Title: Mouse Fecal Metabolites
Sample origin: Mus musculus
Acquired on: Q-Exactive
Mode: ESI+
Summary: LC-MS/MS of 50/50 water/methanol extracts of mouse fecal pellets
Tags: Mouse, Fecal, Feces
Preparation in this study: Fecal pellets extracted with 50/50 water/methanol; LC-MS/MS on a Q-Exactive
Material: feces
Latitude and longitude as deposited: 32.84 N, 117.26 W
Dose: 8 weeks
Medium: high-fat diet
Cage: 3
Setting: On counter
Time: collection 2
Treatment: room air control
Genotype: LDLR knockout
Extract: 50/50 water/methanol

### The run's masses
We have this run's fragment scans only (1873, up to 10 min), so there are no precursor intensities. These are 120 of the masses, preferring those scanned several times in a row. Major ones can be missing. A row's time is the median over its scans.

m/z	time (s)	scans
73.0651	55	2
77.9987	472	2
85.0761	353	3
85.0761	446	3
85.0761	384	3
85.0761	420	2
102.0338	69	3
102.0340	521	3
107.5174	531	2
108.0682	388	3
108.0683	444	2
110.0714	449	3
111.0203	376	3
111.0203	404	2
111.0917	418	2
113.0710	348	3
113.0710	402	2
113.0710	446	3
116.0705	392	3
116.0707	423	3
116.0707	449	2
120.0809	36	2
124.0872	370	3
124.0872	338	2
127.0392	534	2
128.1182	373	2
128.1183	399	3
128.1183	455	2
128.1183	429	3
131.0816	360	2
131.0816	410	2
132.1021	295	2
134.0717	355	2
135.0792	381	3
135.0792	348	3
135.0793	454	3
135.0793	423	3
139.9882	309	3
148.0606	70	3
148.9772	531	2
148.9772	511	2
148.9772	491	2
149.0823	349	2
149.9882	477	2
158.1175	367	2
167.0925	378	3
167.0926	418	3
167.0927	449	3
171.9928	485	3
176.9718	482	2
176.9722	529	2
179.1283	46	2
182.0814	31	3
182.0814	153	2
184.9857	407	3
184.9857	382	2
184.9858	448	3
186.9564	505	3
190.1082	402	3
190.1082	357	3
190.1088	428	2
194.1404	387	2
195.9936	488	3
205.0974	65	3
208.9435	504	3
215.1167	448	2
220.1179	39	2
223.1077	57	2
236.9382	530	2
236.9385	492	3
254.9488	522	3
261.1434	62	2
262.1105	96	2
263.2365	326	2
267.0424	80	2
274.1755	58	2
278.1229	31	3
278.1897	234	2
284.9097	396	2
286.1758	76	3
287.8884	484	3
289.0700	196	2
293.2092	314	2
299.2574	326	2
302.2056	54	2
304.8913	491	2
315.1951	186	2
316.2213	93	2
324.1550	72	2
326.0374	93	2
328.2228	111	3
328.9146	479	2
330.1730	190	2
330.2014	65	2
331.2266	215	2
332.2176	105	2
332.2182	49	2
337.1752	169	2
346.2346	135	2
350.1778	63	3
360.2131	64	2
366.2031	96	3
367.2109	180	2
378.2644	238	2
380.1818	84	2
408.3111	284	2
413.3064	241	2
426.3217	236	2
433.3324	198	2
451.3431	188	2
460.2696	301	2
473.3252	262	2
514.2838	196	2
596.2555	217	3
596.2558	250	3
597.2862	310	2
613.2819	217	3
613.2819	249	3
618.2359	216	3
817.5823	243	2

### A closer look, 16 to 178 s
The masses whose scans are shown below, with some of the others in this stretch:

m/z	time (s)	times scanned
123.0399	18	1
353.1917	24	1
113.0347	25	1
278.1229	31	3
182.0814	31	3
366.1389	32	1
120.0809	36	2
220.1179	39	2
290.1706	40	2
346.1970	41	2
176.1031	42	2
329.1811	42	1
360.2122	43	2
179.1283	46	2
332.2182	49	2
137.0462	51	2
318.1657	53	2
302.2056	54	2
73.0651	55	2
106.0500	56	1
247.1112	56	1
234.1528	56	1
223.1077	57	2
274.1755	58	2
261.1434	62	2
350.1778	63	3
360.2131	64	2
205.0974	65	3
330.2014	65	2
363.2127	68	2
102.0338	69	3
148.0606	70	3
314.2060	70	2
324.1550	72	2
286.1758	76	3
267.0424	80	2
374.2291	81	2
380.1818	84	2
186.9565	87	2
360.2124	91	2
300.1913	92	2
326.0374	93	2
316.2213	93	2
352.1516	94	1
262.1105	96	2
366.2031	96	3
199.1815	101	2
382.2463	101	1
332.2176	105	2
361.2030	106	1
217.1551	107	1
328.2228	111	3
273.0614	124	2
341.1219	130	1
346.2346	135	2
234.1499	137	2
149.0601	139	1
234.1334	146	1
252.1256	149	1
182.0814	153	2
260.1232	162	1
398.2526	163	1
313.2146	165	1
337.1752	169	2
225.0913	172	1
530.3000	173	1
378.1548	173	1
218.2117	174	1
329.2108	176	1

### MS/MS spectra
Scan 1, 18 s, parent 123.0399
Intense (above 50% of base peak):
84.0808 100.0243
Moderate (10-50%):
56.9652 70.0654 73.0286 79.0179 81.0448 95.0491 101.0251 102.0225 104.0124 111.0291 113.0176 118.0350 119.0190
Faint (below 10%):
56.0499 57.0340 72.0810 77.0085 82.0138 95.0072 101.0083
Probably not a sample metabolite as such: magnesium adduct ion, MgC4H7N2O+. A better scan would help confirm this.

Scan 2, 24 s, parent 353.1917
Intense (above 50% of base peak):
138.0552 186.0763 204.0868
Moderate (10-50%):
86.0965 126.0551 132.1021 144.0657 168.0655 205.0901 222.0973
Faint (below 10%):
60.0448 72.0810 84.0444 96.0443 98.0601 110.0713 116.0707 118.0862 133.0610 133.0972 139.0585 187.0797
Low-mass fragments fit 144.0657 C6H10NO3+, 116.0707 C5H10NO2+, 86.0965 C5H12N+, 84.0444 C4H6NO+, 60.0448 C2H6NO+. Commonly read as 86.0965 (leucine or isoleucine immonium), though other structures fit. Formula: undetermined. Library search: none.

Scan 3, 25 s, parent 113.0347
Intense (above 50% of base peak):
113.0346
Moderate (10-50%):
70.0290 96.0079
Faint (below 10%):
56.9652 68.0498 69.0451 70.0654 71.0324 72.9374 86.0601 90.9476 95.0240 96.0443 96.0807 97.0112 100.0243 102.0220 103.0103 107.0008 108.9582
[M+H]+, C4H4N2O2, c1(=O)[nH]ccc(=O)[nH]1, Uracil [level 2]. Belongs to Organoheterocyclic compounds / Diazines.
Annotated peaks:
  69.0451 C3H5N2+ (CO2 lost)
  70.0290 C3H4NO+ (HNCO lost)
  95.0240 C4H3N2O+ (H2O lost)
  96.0079 C4H2NO2+ (NH3 lost)
  113.0346 precursor

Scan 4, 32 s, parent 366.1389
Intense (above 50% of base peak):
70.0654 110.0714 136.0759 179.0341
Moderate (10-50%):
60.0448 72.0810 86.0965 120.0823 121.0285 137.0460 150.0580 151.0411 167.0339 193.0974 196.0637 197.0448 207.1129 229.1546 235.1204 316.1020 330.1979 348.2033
Likely formula C14H23NO10 ([M+H]+, ion C14H24NO10+). Likely class: Organooxygen compounds. A better scan would help confirm this.
Candidates for C14H23NO10 [M+H]+, with the chance of each:
  N-acetyl-9-O-acetyl-2-O-methyl-alpha-neuraminic acid, COC1(C(=O)O)CC(O)C(NC(C)=O)C(C(O)C(O)COC(C)=O)O1 28%
  COC(COC(C)=O)C(O)C1OC(O)(C(=O)O)CC(O)C1NC(C)=O 6%
  COC1(C(=O)O)CC(OC(C)=O)C(NC(C)=O)C(C(O)C(O)CO)O1 4%
  COC(CO)C(O)C1OC(O)(C(=O)O)CC(OC(C)=O)C1NC(C)=O 3%
  not listed 59%
Annotated peaks:
  60.0448 C2H6NO+
  70.0654 C4H8N+
  72.0810 C4H10N+
  86.0965 C5H12N+
  121.0285 C7H5O2+
  136.0759 C8H10NO+
  167.0339 C8H7O4+
  179.0341 C9H7O4+
  197.0448 C9H9O5+
  235.1204 C13H17NO3+•
  316.1020 C13H18NO8+

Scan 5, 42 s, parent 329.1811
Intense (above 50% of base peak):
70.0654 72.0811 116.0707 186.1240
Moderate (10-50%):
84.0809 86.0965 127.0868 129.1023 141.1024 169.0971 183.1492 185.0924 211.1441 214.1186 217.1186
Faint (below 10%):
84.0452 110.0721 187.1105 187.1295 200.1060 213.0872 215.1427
Likely formula C14H24N4O5 ([M+H]+, ion C14H25N4O5+).
Candidates for C14H24N4O5 [M+H]+, with the chance of each:
  Asn-Val-Pro, CC(C)C(NC(=O)C(N)CC(N)=O)C(=O)N1CCCC1C(=O)O 48%
  not listed 52%
Annotated peaks:
  70.0654 C4H8N+
  72.0811 C4H10N+
  84.0452 C4H6NO+
  84.0809 C5H10N+
  86.0965 C5H12N+
  110.0721 C5H8N3+
  116.0707 C5H10NO2+
  127.0868 C6H11N2O+
  129.1023 C6H13N2O+
  141.1024 C7H13N2O+ (C7H12N2O4 lost)
  169.0971 C8H13N2O2+ (C6H12N2O3 lost)
  183.1492 C10H19N2O+ (C4H6N2O4 lost)
  185.0924 C8H13N2O3+ (C6H12N2O2 lost)
  186.1240 C8H16N3O2+ (C6H9NO3 lost)
  211.1441 C11H19N2O2+ (C3H6N2O3 lost)
  213.0872 C9H13N2O4+ (C5H12N2O lost)
  214.1186 C9H16N3O3+ (C5H9NO2 lost)
  217.1186 C9H17N2O4+ (C5H8N2O lost)

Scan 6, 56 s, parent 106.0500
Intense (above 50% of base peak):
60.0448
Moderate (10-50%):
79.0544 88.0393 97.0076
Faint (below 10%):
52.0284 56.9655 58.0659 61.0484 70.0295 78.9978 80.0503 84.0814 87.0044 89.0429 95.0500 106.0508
Likely SERINE, NC(CO)C(=O)O (C3H7NO3, [M+H]+). Likely class: Carboxylic acids and derivatives.
Candidates for C3H7NO3 [M+H]+, with the chance of each:
  SERINE, NC(CO)C(=O)O 85%
  not listed 15%
Annotated peaks:
  60.0448 C2H6NO+ (CH2O2 lost)
  88.0393 C3H6NO2+ (H2O lost)
  106.0508 precursor

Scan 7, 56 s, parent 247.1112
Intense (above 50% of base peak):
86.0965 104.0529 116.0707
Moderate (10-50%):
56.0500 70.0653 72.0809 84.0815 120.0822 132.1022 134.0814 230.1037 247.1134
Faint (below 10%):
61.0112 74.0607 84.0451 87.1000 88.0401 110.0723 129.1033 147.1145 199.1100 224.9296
[M+H]+ of C10H18N2O3S; a weak lead is Methionylproline, CSCCC(N)C(=O)N1CCCC1C(=O)O or something close to it.
Annotated peaks:
  56.0500 C3H6N+ (C7H13NO3S lost)
  61.0112 C2H5S+ (C8H14N2O3 lost)
  70.0653 C4H8N+ (C6H11NO3S lost)
  72.0809 C4H10N+ (C6H9NO3S lost)
  74.0607 C3H8NO+ (C7H11NO2S lost)
  84.0451 C4H6NO+ (C6H13NO2S lost)
  84.0815 C5H10N+ (C5H9NO3S lost)
  86.0965 C5H12N+ (C5H7NO3S lost)
  104.0529 C4H10NS+ (C6H9NO3 lost)
  116.0707 C5H10NO2+ (C5H9NOS lost)
  129.1033 C6H13N2O+ (C4H6O2S lost)
  132.1022 C6H14NO2+ (C4H5NOS lost)
  134.0814 C5H12NO3+ (C5H7NS lost)
  247.1134 precursor

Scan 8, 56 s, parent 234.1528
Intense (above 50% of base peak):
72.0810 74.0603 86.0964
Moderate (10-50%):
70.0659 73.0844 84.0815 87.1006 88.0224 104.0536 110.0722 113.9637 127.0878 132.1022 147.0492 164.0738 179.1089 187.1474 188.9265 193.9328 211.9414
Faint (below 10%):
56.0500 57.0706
Likely formula C10H20N2O4 ([M+H]+, ion C10H21N2O4+). Likely class: Carboxylic acids and derivatives. What was isolated is the M+1 isotope of that ion.

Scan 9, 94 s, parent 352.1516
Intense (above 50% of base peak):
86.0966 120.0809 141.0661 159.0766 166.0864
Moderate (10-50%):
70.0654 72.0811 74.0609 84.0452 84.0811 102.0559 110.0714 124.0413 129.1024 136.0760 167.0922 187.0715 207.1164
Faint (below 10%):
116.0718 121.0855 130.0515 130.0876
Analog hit: Glu-Val-Phe | CC(C)C(NC(=O)C(N)CCC(=O)O)C(=O)NC(Cc1ccccc1)C(=O)O | [M+H]+ | delta -42.0470 | -C3H6. (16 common, 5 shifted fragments) Ion C16H22N3O6+, neutral C16H21N3O6. The scaffold is a hypothesis.
Annotated peaks:
  70.0654 C4H8N+
  72.0811 C4H10N+
  74.0609 C3H8NO+
  84.0452 C4H6NO+
  84.0811 C5H10N+
  86.0966 C5H12N+
  102.0559 C4H8NO2+
  110.0714 C5H8N3+
  120.0809 C8H10N+
  129.1024 C6H13N2O+
  136.0760 C8H10NO+
  141.0661 C6H9N2O2+
  159.0766 C6H11N2O3+ (C10H11NO3 lost)
  166.0864 C9H12NO2+ (C7H10N2O4 lost)
  187.0715 C7H11N2O4+ (C9H11NO2 lost)

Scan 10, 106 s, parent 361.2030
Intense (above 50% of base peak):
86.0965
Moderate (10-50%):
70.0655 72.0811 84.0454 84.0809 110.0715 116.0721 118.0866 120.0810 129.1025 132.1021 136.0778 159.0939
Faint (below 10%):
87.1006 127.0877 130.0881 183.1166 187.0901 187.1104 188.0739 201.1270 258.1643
Low-mass fragments fit 127.0877 C6H11N2O+, 120.0810 C8H10N+, 118.0866 C5H12NO2+, 86.0965 C5H12N+, 84.0809 C5H10N+, 84.0454 C4H6NO+, 72.0811 C4H10N+, 70.0655 C4H8N+. Commonly read as 120.0810 (phenylalanine immonium), 86.0965 (leucine or isoleucine immonium), 84.0809 (lysine or pipecolate immonium), though other structures fit. Formula: undetermined. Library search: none.

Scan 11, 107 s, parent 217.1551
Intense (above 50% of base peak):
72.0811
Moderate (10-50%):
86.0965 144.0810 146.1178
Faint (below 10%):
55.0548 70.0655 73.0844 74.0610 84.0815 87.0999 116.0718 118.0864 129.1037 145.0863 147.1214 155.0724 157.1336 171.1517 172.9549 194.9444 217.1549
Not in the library, but it fragments like ValylIsoleucine (CCC(C)C(NC(=O)C(N)C(C)C)C(=O)O) offset by -14.0157 = -CH2. 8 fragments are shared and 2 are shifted. Likely C10H20N2O3, observed as [M+H]+. The formula is firmer than the structure.
Annotated peaks:
  55.0548 C4H7+ (C6H14N2O3 lost)
  70.0655 C4H8N+ (C6H13NO3 lost)
  72.0811 C4H10N+ (C6H11NO3 lost)
  74.0610 C3H8NO+ (C7H13NO2 lost)
  84.0815 C5H10N+ (C5H11NO3 lost)
  86.0965 C5H12N+ (C5H9NO3 lost)
  116.0718 C5H10NO2+ (C5H11NO lost)
  118.0864 C5H12NO2+ (C5H9NO lost)
  217.1549 precursor

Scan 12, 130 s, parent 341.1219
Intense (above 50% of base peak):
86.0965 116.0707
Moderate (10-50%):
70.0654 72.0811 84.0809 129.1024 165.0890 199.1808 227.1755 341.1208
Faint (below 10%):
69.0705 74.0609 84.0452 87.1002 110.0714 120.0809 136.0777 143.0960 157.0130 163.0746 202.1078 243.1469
Losses from the precursor: C6H8O6 to 165.0890. Low-mass fragments fit 120.0809 C8H10N+, 116.0707 C5H10NO2+, 86.0965 C5H12N+, 84.0809 C5H10N+, 72.0811 C4H10N+, 70.0654 C4H8N+. Commonly read as 86.0965 (leucine or isoleucine immonium), 70.0654 (proline immonium), though other structures fit. Formula: undetermined. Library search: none.

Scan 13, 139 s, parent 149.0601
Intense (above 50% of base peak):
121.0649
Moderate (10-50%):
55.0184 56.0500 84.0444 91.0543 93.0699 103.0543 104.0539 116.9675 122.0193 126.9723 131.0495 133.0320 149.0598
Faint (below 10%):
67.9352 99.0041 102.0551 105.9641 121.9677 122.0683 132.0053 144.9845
Ion formula C9H9O2+; adduct and structure open.
Annotated peaks:
  55.0184 C3H3O+ (C6H6O lost)
  91.0543 C7H7+ (C2H2O2 lost)
  93.0699 C7H9+ (C2O2 lost)
  103.0543 C8H7+ (CH2O2 lost)
  121.0649 C8H9O+ (CO lost)
  131.0495 C9H7O+ (H2O lost)
  149.0598 precursor

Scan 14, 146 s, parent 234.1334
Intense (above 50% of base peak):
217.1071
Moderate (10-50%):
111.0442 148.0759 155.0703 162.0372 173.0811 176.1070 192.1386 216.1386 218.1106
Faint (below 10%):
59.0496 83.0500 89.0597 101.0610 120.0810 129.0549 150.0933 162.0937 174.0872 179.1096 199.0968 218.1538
Ion formula C10H20NO5+; adduct and structure open.
Annotated peaks:
  59.0496 C3H7O+ (C7H13NO4 lost)
  89.0597 C4H9O2+ (C6H11NO3 lost)
  111.0442 C6H7O2+
  129.0549 C6H9O3+ (C4H11NO2 lost)
  155.0703 C8H11O3+
  173.0811 C8H13O4+ (C2H7NO lost)
  199.0968 C10H15O4+ (H2O + NH3 lost)
  217.1071 C10H17O5+ (NH3 lost)

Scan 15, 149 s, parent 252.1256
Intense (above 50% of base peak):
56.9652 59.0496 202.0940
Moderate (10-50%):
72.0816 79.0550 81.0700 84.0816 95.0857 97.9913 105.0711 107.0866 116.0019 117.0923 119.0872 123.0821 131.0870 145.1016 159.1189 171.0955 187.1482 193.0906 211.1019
Losses from the precursor: C5H7NO3 to 123.0821. Low-mass fragments fit 145.1016 C11H13+, 107.0866 C8H11+, 95.0857 C7H11+, 84.0816 C5H10N+, 81.0700 C6H9+, 79.0550 C6H7+, 72.0816 C4H10N+, 59.0496 C3H7O+. Commonly read as 84.0816 (lysine or pipecolate immonium), though other structures fit. Formula: undetermined. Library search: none.

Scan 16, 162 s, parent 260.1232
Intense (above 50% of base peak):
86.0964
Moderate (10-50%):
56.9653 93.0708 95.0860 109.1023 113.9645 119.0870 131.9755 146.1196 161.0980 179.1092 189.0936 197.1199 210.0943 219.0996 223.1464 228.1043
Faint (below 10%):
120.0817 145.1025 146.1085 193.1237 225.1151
Low-mass fragments fit 120.0817 C8H10N+, 95.0860 C7H11+, 93.0708 C7H9+, 86.0964 C5H12N+. Commonly read as 86.0964 (leucine or isoleucine immonium), though other structures fit. Formula: undetermined. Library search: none.

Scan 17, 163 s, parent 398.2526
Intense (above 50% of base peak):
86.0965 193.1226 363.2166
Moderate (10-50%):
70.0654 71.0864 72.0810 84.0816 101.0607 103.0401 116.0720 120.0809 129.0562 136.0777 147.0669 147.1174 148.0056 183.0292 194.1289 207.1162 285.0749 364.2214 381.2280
Best ion formula, uncertain: C21H36NO6+.
Annotated peaks:
  70.0654 C4H8N+
  71.0864 C5H11+
  72.0810 C4H10N+
  84.0816 C5H10N+
  86.0965 C5H12N+
  101.0607 C5H9O2+
  120.0809 C8H10N+
  147.0669 C9H9NO+•
  147.1174 C11H15+
  183.0292 C8H7O5+
  193.1226 C12H17O2+
  207.1162 C16H15+
  363.2166 C21H31O5+ (H2O + NH3 lost)
  381.2280 C21H33O6+ (NH3 lost)

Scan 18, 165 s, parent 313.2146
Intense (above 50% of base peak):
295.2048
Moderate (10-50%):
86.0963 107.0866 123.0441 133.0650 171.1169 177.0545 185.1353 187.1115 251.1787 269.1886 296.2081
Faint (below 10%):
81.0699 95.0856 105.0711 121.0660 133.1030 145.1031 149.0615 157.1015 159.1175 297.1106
Losses from the precursor: H2O to 295.2048. Low-mass fragments fit 171.1169 C13H15+, 159.1175 C12H15+, 157.1015 C12H13+, 107.0866 C8H11+, 95.0856 C7H11+, 86.0963 C5H12N+, 81.0699 C6H9+. Formula: undetermined. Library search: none.

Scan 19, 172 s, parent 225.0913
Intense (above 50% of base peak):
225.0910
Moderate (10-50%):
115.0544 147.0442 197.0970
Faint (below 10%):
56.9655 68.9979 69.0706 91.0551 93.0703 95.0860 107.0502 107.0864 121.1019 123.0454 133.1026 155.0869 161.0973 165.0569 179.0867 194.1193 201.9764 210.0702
Best ion formula, uncertain: C15H13O2+.
Annotated peaks:
  68.9979 C3HO2+ (C12H12 lost)
  91.0551 C7H7+ (C8H6O2 lost)
  93.0703 C7H9+ (C8H4O2 lost)
  107.0502 C7H7O+ (C8H6O lost)
  115.0544 C9H7+ (C6H6O2 lost)
  147.0442 C9H7O2+ (C6H6 lost)
  179.0867 C14H11+ (CH2O2 lost)
  197.0970 C14H13O+ (CO lost)
  225.0910 precursor

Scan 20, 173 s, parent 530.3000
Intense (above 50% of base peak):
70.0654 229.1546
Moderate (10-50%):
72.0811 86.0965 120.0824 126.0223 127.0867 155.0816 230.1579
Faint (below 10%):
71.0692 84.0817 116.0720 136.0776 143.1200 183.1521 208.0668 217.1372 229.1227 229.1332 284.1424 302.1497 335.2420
Likely formula C27H39N5O6 ([M+H]+, ion C27H40N5O6+). Likely class: Polypeptides.
Candidates for C27H39N5O6 [M+H]+, with the chance of each:
  CCC(C)C(NC(=O)C1CCCN1C(=O)C(Cc1ccccc1)NC(=O)C1CCCN1C(=O)CN)C(=O)O 49%
  CC(C)CC(NC(=O)C1CCCN1C(=O)C(Cc1ccccc1)NC(=O)C1CCCN1C(=O)CN)C(=O)O 21%
  not listed 30%
Annotated peaks:
  70.0654 C4H8N+
  72.0811 C4H10N+
  84.0817 C5H10N+
  86.0965 C5H12N+
  127.0867 C6H11N2O+
  155.0816 C7H11N2O2+
  229.1227 C15H17O2+
  229.1332 C14H17N2O+
  229.1546 C11H21N2O3+
  302.1497 C16H20N3O3+
  335.2420 C17H35O6+ (C10H5N5 lost)

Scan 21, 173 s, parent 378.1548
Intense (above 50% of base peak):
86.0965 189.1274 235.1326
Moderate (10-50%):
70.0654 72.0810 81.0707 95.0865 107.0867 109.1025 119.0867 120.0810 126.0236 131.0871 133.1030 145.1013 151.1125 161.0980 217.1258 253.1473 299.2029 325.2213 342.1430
Best ion formula, uncertain: C19H24NO7+.
Annotated peaks:
  70.0654 C4H8N+
  72.0810 C4H10N+
  81.0707 C6H9+
  86.0965 C5H12N+
  95.0865 C7H11+
  119.0867 C9H11+
  120.0810 C8H10N+
  145.1013 C11H13+
  151.1125 C10H15O+
  189.1274 C13H17O+ (C6H7NO6 lost)
  235.1326 C14H19O3+ (C5H5NO4 lost)
  253.1473 C17H19NO+•

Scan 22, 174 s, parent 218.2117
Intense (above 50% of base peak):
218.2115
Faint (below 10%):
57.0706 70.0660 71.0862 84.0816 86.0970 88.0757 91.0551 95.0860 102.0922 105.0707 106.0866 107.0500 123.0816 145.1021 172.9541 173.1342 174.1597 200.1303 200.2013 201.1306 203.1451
Ion formula C12H28NO2+; adduct and structure open.
Annotated peaks:
  57.0706 C4H9+ (C8H19NO2 lost)
  71.0862 C5H11+ (C7H17NO2 lost)
  95.0860 C7H11+
  200.2013 C12H26NO+ (H2O lost)
  218.2115 precursor

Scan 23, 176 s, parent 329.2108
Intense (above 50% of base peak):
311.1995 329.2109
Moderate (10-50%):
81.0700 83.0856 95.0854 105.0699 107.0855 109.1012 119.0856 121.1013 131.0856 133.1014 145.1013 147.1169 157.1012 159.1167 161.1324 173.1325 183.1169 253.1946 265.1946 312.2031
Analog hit: Gitoxigenin | CC12CCC(O)CC1CCC1C2CCC2(C)C(C3=CC(=O)OC3)C(O)CC12O | [M+H-H2O]+ | delta -44.0262 | -C2H4O. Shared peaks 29, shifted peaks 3. Ion formula C21H29O3+. The scaffold is a hypothesis.
Annotated peaks:
  81.0700 C6H9+
  95.0854 C7H11+
  105.0699 C8H9+
  107.0855 C8H11+
  109.1012 C8H13+
  119.0856 C9H11+
  121.1013 C9H13+
  131.0856 C10H11+ (C11H18O3 lost)
  133.1014 C10H13+ (C11H16O3 lost)
  145.1013 C11H13+ (C10H16O3 lost)
  147.1169 C11H15+ (C10H14O3 lost)
  157.1012 C12H13+ (C9H16O3 lost)
  159.1167 C12H15+ (C9H14O3 lost)
  161.1324 C12H17+ (C9H12O3 lost)
  173.1325 C13H17+ (C8H12O3 lost)
  183.1169 C14H15+ (C7H14O3 lost)
  265.1946 C20H25+ (CH2O2 + H2O lost)
  311.1995 C21H27O2+ (H2O lost)
  329.2109 precursor

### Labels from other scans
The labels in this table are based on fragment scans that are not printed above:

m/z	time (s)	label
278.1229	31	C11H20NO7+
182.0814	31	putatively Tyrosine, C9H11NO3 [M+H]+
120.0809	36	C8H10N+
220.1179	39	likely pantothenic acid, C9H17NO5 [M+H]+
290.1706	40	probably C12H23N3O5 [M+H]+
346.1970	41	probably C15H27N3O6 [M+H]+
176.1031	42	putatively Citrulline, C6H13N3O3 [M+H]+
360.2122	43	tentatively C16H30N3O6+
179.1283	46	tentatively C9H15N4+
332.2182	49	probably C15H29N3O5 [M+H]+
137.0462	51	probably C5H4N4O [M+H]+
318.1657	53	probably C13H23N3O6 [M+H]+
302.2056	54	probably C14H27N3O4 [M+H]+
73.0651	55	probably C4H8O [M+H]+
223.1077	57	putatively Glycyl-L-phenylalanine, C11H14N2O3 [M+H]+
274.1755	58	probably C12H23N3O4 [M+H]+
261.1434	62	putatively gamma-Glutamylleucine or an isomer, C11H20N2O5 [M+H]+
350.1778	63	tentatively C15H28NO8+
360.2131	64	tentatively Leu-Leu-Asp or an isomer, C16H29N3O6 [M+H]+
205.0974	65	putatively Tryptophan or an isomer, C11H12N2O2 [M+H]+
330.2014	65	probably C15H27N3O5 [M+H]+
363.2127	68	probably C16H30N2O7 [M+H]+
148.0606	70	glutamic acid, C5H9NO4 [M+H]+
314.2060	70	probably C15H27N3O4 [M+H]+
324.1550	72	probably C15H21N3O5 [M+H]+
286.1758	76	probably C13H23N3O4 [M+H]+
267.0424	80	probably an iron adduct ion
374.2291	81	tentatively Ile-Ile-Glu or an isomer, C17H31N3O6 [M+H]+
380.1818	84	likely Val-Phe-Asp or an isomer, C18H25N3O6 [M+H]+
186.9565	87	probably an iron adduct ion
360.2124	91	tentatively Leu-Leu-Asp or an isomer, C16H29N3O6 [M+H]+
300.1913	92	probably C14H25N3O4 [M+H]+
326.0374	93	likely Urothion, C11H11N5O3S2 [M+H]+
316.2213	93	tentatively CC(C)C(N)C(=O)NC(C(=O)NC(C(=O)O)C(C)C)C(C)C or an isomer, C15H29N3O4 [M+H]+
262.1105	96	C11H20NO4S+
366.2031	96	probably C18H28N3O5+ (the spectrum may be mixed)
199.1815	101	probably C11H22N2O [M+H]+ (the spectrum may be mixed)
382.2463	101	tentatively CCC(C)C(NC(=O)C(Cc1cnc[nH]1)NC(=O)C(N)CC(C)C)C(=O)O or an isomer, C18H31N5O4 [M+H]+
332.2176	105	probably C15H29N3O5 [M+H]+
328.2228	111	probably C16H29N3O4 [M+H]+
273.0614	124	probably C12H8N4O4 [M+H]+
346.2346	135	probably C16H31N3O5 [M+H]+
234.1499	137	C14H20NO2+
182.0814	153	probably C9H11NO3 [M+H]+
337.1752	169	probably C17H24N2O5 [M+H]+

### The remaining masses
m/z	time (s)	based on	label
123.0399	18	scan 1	probably a magnesium adduct ion
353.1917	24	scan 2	not assigned
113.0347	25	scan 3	putatively Uracil, C4H4N2O2 [M+H]+
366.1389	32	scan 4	probably C14H23NO10 [M+H]+
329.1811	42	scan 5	probably C14H24N4O5 [M+H]+
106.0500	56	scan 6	likely SERINE, C3H7NO3 [M+H]+
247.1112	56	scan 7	tentatively Methionylproline or an isomer, C10H18N2O3S [M+H]+
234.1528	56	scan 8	perhaps an isotope peak of C10H21N2O4+
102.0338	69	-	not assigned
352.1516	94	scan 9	probably C16H21N3O6 [M+H]+
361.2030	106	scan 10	not assigned
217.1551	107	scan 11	probably C10H20N2O3 [M+H]+
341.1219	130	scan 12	not assigned
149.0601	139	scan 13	C9H9O2+
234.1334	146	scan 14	C10H20NO5+
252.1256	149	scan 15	not assigned
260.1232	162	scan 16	not assigned
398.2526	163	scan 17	tentatively C21H36NO6+
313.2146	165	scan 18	not assigned
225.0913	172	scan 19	tentatively C15H13O2+
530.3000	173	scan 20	probably C27H39N5O6 [M+H]+
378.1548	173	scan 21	tentatively C19H24NO7+
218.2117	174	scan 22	C12H28NO2+
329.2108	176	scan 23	C21H29O3+